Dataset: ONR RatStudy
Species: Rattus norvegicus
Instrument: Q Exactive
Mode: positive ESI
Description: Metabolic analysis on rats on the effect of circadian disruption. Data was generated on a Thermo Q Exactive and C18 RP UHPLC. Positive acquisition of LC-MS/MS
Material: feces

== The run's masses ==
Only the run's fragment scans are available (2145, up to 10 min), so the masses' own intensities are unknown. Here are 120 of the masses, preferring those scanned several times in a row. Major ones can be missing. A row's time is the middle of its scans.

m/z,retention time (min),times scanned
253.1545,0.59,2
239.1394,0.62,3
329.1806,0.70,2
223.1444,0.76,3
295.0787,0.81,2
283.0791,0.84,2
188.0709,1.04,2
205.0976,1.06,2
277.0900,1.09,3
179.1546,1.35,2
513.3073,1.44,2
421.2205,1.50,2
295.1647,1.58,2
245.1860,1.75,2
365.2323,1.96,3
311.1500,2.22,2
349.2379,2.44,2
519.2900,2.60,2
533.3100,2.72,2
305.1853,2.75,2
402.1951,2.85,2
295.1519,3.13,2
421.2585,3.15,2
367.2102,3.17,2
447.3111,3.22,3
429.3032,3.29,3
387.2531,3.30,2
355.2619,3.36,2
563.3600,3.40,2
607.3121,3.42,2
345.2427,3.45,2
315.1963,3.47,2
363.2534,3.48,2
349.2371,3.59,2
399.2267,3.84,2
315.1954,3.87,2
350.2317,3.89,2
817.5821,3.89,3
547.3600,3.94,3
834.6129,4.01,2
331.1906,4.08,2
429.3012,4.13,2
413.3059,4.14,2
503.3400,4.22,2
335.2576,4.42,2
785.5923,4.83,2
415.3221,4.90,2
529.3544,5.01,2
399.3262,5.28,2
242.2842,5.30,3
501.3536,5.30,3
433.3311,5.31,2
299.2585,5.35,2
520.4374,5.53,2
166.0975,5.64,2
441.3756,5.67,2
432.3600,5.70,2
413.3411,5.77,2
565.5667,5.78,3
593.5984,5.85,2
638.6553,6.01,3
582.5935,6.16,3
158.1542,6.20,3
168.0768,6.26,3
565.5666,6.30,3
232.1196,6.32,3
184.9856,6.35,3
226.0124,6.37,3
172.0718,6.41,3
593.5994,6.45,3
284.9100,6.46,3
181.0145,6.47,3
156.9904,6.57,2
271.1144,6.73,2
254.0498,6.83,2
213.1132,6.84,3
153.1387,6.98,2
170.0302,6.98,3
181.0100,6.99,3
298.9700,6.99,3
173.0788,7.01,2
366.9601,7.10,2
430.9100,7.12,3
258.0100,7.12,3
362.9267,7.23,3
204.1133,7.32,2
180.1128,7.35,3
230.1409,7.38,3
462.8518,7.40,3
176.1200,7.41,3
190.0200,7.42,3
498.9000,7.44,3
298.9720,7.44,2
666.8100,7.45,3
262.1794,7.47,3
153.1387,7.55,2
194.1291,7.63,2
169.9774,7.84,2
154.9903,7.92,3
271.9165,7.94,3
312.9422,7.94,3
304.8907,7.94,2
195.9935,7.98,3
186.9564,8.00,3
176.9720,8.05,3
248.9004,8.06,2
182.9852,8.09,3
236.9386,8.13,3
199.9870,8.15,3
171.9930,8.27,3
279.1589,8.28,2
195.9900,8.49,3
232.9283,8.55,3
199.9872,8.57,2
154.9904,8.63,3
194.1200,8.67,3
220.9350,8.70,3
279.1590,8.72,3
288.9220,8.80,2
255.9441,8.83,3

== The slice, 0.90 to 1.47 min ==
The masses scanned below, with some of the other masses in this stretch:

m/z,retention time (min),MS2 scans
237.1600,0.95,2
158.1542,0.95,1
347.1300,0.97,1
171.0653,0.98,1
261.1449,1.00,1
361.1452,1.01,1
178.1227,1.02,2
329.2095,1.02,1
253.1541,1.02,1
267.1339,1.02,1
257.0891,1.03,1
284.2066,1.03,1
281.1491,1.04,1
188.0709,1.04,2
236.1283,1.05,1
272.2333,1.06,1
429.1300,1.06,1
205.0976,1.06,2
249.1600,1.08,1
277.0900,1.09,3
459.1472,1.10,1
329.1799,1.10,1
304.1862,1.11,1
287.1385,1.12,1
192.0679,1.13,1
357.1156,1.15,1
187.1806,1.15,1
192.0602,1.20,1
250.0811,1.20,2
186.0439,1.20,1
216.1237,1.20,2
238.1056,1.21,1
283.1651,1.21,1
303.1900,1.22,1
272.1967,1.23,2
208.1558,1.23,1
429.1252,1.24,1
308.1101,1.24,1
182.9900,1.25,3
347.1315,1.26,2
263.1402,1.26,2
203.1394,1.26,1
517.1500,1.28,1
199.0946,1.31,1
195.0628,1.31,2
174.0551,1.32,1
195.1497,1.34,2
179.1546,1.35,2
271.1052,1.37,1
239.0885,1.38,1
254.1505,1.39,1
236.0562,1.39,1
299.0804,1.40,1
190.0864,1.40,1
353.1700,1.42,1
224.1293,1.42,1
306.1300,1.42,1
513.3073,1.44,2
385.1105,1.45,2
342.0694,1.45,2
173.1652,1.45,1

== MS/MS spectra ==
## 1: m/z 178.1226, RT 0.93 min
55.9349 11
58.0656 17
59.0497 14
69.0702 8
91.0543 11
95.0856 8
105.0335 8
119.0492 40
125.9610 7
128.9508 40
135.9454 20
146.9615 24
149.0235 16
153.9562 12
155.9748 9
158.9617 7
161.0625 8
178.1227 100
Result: Composition C11H16NO+; not identified further.

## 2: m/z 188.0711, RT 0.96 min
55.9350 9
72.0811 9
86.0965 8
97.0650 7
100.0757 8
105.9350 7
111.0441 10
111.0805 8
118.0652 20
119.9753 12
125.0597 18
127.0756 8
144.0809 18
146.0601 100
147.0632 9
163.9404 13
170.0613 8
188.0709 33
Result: Composition C11H10NO2+; not identified further. May be an in-source fragment. Confidence 1.00.
Peak assignments: 188.0709 C11H10NO2+ precursor | 146.0601 C9H8NO+ (loss of C2H2O) | 144.0809 C10H10N+ (loss of CO2) | 118.0652 C8H8N+ (loss of C3H2O2) | 111.0441 C6H7O2+ (loss of C5H3N)

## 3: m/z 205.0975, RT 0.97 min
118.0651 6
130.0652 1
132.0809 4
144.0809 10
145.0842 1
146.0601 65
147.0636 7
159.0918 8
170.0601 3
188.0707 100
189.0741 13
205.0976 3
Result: C11H12N2O2, seen as [M+H]+. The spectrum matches Tryptophan, NC(Cc1c[nH]c2ccccc12)C(=O)O (MSI level 2). The spectrum does not separate it from O=C(O)CNCc1c[nH]c2ccccc12. Compound class: Organoheterocyclic compounds / Indoles and derivatives.
Peak assignments: 205.0976 C11H13N2O2+ precursor | 188.0707 C11H10NO2+ (loss of NH3) | 170.0601 C11H8NO+ (loss of H2O + NH3) | 159.0918 C10H11N2+ (loss of CH2O2) | 146.0601 C9H8NO+ (loss of C2H5NO) | 144.0809 C10H10N+ (loss of CH3NO2) | 132.0809 C9H10N+ (loss of C2H3NO2) | 130.0652 C9H8N+ (loss of C2H5NO2) | 118.0651 C8H8N+ (loss of C3H5NO2)

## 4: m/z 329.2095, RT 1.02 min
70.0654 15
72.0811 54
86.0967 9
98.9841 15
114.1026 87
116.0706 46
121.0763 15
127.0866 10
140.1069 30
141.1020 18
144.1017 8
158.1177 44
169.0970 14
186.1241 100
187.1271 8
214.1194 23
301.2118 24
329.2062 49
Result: Fragments with one fitting formula: 121.0763 C7H9N2+, 116.0706 C5H10NO2+, 86.0967 C5H12N+, 72.0811 C4H10N+, 70.0654 C4H8N+. Commonly read as 70.0654 (proline immonium), though other structures fit.

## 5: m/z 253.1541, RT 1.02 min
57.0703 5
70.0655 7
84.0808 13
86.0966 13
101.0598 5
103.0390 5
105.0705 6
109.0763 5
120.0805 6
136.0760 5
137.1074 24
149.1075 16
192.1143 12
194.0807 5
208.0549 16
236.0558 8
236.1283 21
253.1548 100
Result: Best ion formula, uncertain: C13H21N2O3+. Confidence 0.78.
Peak assignments: 253.1548 C13H21N2O3+ precursor | 236.1283 C13H18NO3+ (loss of NH3) | 194.0807 C10H12NO3+ (loss of C3H9N) | 192.1143 C12H16O2+• | 149.1075 C9H13N2+ | 137.1074 C8H13N2+ | 136.0760 C8H10NO+ | 120.0805 C8H10N+ | 109.0763 C6H9N2+ | 105.0705 C8H9+ | 103.0390 C4H7O3+ | 101.0598 C5H9O2+ | 86.0966 C5H12N+ | 84.0808 C5H10N+ | 70.0655 C4H8N+ | 57.0703 C4H9+

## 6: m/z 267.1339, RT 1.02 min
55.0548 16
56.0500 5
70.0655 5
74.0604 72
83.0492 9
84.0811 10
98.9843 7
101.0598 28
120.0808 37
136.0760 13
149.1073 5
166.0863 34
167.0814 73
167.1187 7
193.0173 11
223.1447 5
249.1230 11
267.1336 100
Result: [M+H]+ of C13H18N2O4; a weak lead is H-Thr-Phe-OH, CC(O)C(N)C(=O)NC(Cc1ccccc1)C(=O)O or something close to it. Confidence 0.64. Class: Carboxylic acids and derivatives.
Peak assignments: 267.1336 C13H19N2O4+ precursor | 249.1230 C13H17N2O3+ (loss of H2O) | 223.1447 C12H19N2O2+ (loss of CO2) | 167.1187 C9H15N2O+ | 167.0814 C8H11N2O2+ | 166.0863 C9H12NO2+ | 149.1073 C9H13N2+ | 136.0760 C8H10NO+ | 120.0808 C8H10N+ | 101.0598 C5H9O2+ | 84.0811 C5H10N+ | 83.0492 C5H7O+ | 74.0604 C3H8NO+ | 70.0655 C4H8N+ | 56.0500 C3H6N+ | 55.0548 C4H7+

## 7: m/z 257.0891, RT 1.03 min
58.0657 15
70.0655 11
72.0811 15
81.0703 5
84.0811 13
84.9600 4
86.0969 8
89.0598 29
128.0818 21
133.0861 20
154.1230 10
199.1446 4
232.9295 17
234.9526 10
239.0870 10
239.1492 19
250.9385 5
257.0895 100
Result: Fragments with one fitting formula: 89.0598 C4H9O2+, 86.0969 C5H12N+, 84.0811 C5H10N+, 81.0703 C6H9+, 72.0811 C4H10N+, 70.0655 C4H8N+, 58.0657 C3H8N+. Commonly read as 89.0598 (polyethylene glycol unit), 86.0969 (leucine or isoleucine immonium), 84.0811 (lysine or pipecolate immonium), though other structures fit.

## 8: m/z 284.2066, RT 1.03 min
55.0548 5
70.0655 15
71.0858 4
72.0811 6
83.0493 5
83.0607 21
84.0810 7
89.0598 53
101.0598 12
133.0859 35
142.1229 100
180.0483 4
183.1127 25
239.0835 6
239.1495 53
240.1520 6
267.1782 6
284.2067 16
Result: Composition C12H30NO6+; not identified further. Confidence 0.96. Class: Organooxygen compounds. This scan alone may not settle the call.
Peak assignments: 284.2067 C12H30NO6+ precursor | 239.1495 C10H23O6+ (loss of C2H7N) | 133.0859 C6H13O3+ | 101.0598 C5H9O2+ | 89.0598 C4H9O2+ | 83.0493 C5H7O+ | 71.0858 C5H11+ | 55.0548 C4H7+

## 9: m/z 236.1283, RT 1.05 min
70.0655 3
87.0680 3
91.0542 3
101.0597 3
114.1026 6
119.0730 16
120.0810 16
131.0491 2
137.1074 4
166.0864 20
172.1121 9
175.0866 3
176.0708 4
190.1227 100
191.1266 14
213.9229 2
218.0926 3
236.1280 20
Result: Likely formula C13H17NO3 ([M+H]+, ion C13H18NO3+). Confidence 0.96. Class: Carboxylic acids and derivatives.
Peak assignments: 236.1280 C13H18NO3+ precursor | 190.1227 C12H16NO+ (loss of CH2O2) | 172.1121 C12H14N+ (loss of CH2O2 + H2O) | 166.0864 C9H12NO2+ (loss of C4H6O) | 120.0810 C8H10N+ | 119.0730 C8H9N+•
Candidates for C13H17NO3 [M+H]+, with the chance of each: 0.19 CC(=O)C(C)NC(Cc1ccccc1)C(=O)O (in silico) | 0.81 other

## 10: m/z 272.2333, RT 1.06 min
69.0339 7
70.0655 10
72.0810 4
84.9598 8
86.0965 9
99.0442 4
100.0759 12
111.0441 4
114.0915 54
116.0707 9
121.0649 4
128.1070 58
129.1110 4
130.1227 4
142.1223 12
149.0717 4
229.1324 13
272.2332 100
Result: Composition C14H30N3O2+; not identified further. Confidence 0.98.
Peak assignments: 272.2332 C14H30N3O2+ precursor | 142.1223 C8H16NO+ | 130.1227 C7H16NO+ | 128.1070 C7H14NO+ | 121.0649 C8H9O+ | 116.0707 C5H10NO2+ | 114.0915 C6H12NO+ | 111.0441 C6H7O2+ | 100.0759 C5H10NO+ | 99.0442 C5H7O2+ | 86.0965 C5H12N+ | 72.0810 C4H10N+ | 70.0655 C4H8N+ | 69.0339 C4H5O+

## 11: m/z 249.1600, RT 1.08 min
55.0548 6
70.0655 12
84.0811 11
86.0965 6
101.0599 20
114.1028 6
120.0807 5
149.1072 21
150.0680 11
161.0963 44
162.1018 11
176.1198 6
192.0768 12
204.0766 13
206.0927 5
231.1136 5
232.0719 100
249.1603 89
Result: Fragments with one fitting formula: 149.1072 C9H13N2+, 86.0965 C5H12N+, 84.0811 C5H10N+, 70.0655 C4H8N+, 55.0548 C4H7+.

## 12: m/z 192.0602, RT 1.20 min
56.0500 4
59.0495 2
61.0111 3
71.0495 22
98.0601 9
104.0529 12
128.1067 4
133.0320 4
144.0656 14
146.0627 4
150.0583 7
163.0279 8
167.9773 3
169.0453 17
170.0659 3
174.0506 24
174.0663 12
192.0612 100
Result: Precursor loses H2O to 174.0506.

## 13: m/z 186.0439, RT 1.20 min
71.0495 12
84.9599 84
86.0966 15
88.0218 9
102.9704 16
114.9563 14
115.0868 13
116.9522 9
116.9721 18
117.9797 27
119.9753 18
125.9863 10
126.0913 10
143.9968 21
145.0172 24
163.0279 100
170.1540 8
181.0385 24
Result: Likely calcium adduct ion: CaC6H12NO3+. Confidence 0.58.

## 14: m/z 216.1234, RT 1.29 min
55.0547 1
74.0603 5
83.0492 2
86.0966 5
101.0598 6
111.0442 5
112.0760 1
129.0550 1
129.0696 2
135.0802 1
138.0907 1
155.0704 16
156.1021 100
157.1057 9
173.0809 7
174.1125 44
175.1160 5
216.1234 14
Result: Composition C10H18NO4+; not identified further. Confidence 1.00.
Peak assignments: 216.1234 C10H18NO4+ precursor | 174.1125 C8H16NO3+ (loss of C2H2O) | 173.0809 C8H13O4+ (loss of C2H5N) | 156.1021 C8H14NO2+ (loss of C2H4O2) | 155.0704 C8H11O3+ (loss of C2H7NO) | 111.0442 C6H7O2+ | 101.0598 C5H9O2+ | 86.0966 C5H12N+ | 74.0603 C3H8NO+

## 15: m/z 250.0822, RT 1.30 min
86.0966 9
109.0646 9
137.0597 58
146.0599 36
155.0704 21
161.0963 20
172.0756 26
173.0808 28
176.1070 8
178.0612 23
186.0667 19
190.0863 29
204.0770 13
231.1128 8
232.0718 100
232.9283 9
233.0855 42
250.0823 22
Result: Composition C11H12N3O4+; not identified further. Confidence 0.98.
Peak assignments: 250.0823 C11H12N3O4+ precursor | 232.0718 C11H10N3O3+ (loss of H2O) | 204.0770 C10H10N3O2+ (loss of CH2O2) | 186.0667 C10H8N3O+ (loss of CH2O2 + H2O) | 178.0612 C8H8N3O2+ (loss of C3H4O2) | 155.0704 C8H11O3+ (loss of C3HN3O) | 146.0599 C9H8NO+ | 137.0597 C8H9O2+ | 109.0646 C7H9O+

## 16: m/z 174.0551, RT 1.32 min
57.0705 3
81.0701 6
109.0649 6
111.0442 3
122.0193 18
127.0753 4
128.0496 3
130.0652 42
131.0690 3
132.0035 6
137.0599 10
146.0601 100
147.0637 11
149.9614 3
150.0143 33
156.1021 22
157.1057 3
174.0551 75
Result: Likely formula C10H7NO2 ([M+H]+, ion C10H8NO2+). Confidence 0.94.
Peak assignments: 174.0551 C10H8NO2+ precursor | 146.0601 C9H8NO+ (loss of CO) | 130.0652 C9H8N+ (loss of CO2)
Candidates for C10H7NO2 [M+H]+, with the chance of each: 0.46 2-quinolinecarboxylic acid, O=C(O)c1ccc2ccccc2n1 | 0.54 other

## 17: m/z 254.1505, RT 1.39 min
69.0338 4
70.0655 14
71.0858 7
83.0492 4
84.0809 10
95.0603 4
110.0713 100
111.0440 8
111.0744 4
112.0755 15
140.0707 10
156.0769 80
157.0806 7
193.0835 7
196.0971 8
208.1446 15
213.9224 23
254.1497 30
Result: [M+H]+ of C12H19N3O3; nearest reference CCCCCC(=O)NC(Cc1c[nH]cn1)C(=O)O, or a close isomer.
Peak assignments: 254.1497 C12H20N3O3+ precursor | 208.1446 C11H18N3O+ (loss of CH2O2) | 196.0971 C10H14NO3+ (loss of C2H6N2) | 156.0769 C6H10N3O2+ (loss of C6H10O) | 140.0707 C7H10NO2+ | 110.0713 C5H8N3+ | 95.0603 C5H7N2+ | 84.0809 C5H10N+ | 71.0858 C5H11+ | 70.0655 C4H8N+

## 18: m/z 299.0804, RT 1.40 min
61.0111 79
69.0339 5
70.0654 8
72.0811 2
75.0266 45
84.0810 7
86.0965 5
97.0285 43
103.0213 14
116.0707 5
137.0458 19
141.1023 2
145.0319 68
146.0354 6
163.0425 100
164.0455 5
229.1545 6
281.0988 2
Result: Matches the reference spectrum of 5'-Methylthioinosine. Formula C11H14N4O4S, ion [M+H]+, structure CSCC1OC(n2cnc3c(=O)nc[nH]c32)C(O)C1O.
Peak assignments: 163.0425 C6H11O3S+ from *C1OC(CSC)C(O)C1O | 145.0319 C6H9O2S+ | 137.0458 C5H5N4O+ from *n1cnc2c(=O)nc[nH]c21 | 103.0213 C4H7OS+ | 97.0285 C5H5O2+ | 75.0266 C3H7S+ | 69.0339 C4H5O+ | 61.0111 C2H5S+

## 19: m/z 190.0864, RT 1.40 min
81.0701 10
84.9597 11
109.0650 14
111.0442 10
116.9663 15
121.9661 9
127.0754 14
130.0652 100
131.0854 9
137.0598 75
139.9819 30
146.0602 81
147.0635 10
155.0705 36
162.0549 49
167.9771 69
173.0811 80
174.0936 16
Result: Likely formula C11H11NO2 ([M+H]+, ion C11H12NO2+). Confidence 0.84.
Peak assignments: 162.0549 C9H8NO2+ (loss of C2H4) | 146.0602 C9H8NO+ (loss of C2H4O) | 137.0598 C8H9O2+ (loss of C3H3N) | 131.0854 C10H11+ (loss of CHNO2) | 130.0652 C9H8N+ (loss of C2H4O2) | 111.0442 C6H7O2+ (loss of C5H5N) | 109.0650 C7H9O+ (loss of C4H3NO) | 81.0701 C6H9+
Candidates for C11H11NO2 [M+H]+, with the chance of each: 0.10 Indole-3-propionic acid, O=C(O)CCc1c[nH]c2ccccc12 | 0.90 other

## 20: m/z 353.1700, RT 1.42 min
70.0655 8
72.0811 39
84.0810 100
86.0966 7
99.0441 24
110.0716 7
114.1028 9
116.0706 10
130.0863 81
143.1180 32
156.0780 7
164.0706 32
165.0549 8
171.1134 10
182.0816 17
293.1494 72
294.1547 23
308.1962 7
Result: Precursor loses C2H4O2 to 293.1494. Fragments with one fitting formula: 116.0706 C5H10NO2+, 86.0966 C5H12N+, 84.0810 C5H10N+, 72.0811 C4H10N+, 70.0655 C4H8N+. Commonly read as 84.0810 (lysine or pipecolate immonium), though other structures fit. Tentative formulas, best first: C17H25N2O6+ 0.21.

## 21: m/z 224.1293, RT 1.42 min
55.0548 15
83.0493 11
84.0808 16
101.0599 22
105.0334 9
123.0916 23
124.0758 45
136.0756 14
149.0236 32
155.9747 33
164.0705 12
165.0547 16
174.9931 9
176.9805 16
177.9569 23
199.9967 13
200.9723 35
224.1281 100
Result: Best ion formula, uncertain: C12H18NO3+. This scan alone may not settle the call.

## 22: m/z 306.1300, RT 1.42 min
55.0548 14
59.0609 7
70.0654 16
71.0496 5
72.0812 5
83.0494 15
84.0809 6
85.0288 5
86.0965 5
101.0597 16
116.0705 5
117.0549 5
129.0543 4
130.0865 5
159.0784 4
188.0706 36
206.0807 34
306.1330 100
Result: Fragments with one fitting formula: 117.0549 C5H9O3+, 116.0705 C5H10NO2+, 86.0965 C5H12N+, 85.0288 C4H5O2+, 84.0809 C5H10N+, 72.0812 C4H10N+, 71.0496 C4H7O+, 70.0654 C4H8N+, 59.0609 C2H7N2+, 55.0548 C4H7+. Commonly read as 84.0809 (lysine or pipecolate immonium), 70.0654 (proline immonium), though other structures fit.

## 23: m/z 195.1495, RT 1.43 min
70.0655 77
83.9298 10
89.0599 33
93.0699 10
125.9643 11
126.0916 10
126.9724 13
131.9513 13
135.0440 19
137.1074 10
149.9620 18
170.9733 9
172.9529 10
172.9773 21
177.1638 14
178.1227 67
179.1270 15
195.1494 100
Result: Composition C11H19N2O+; not identified further. This scan alone may not settle the call.

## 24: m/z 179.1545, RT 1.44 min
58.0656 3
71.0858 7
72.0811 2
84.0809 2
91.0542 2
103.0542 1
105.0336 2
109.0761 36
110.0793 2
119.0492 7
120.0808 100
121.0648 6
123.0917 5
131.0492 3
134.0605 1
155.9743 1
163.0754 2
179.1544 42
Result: Composition C11H19N2+; not identified further. Confidence 0.99.
Peak assignments: 179.1544 C11H19N2+ precursor | 123.0917 C7H11N2+ (loss of C4H8) | 120.0808 C8H10N+ (loss of C3H9N) | 109.0761 C6H9N2+ (loss of C5H10) | 71.0858 C5H11+

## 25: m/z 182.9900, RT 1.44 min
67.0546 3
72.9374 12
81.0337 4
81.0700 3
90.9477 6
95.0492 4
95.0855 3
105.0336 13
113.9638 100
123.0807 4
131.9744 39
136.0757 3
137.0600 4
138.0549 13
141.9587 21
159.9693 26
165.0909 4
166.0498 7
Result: Likely inorganic or metal-containing ion. Confidence 0.80.

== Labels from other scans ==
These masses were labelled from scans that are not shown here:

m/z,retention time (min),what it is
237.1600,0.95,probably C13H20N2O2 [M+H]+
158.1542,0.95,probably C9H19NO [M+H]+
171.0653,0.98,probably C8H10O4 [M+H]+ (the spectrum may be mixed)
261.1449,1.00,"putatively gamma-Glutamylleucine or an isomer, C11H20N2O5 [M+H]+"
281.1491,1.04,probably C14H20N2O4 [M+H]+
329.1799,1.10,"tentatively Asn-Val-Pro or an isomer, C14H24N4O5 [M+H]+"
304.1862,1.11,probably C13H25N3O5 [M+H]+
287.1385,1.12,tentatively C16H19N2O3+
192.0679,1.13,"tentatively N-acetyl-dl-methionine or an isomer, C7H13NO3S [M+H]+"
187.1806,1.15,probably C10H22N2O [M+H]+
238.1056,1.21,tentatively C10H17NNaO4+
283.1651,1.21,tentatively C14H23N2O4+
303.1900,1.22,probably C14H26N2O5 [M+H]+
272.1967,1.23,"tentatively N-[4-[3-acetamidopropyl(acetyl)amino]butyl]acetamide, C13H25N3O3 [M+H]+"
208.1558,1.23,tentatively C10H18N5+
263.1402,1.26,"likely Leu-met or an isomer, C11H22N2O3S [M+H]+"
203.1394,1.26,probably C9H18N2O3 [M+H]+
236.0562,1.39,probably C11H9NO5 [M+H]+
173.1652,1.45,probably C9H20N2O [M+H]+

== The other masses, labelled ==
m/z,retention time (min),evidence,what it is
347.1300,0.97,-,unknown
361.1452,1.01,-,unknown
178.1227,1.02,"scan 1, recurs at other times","probably C11H16NO+ (perhaps background, or a peak's tail)"
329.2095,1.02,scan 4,unknown
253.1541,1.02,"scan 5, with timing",probably [M+NH4]+ of the molecule that gives 236.1283 (C13H17NO3)
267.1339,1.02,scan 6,"tentatively H-Thr-Phe-OH or an isomer, C13H18N2O4 [M+H]+"
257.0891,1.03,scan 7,unknown
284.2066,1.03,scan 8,probably C12H30NO6+
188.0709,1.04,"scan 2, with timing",probably [M+H-NH3]+ of the molecule that gives 205.0976 (putatively Tryptophan or an isomer)
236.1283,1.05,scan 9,probably C13H17NO3 [M+H]+
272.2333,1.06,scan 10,C14H30N3O2+
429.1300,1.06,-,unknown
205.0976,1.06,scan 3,"putatively Tryptophan or an isomer, C11H12N2O2 [M+H]+"
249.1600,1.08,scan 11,unknown
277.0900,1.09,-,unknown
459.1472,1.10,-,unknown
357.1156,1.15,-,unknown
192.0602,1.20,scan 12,unknown
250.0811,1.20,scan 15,C11H12N3O4+
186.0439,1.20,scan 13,probably a calcium adduct ion
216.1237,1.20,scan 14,C10H18NO4+
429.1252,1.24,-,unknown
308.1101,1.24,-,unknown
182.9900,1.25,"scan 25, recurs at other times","probably an inorganic or metal-containing ion (perhaps background, or a peak's tail)"
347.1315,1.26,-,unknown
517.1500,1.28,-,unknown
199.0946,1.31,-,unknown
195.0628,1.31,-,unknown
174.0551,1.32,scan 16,probably C10H7NO2 [M+H]+
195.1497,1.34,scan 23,probably C11H19N2O+
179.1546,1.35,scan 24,C11H19N2+
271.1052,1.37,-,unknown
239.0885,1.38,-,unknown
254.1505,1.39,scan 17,"tentatively CCCCCC(=O)NC(Cc1c[nH]cn1)C(=O)O or an isomer, C12H19N3O3 [M+H]+"
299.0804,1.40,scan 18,"putatively 5'-Methylthioinosine, C11H14N4O4S [M+H]+"
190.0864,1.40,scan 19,probably C11H11NO2 [M+H]+
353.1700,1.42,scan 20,unknown
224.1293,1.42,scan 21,tentatively C12H18NO3+
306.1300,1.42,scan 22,unknown
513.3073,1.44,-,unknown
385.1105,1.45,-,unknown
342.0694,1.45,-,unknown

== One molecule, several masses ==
- At 1.05 min, 2 masses probably come from one molecule, C13H17NO3: 236.1283 [M+H]+ and 253.1541 [M+NH4]+.
- At 1.06 min, 2 masses probably come from one molecule, putatively Tryptophan or an isomer (C11H12N2O2): 205.0976 [M+H]+ and 188.0709 [M+H-NH3]+.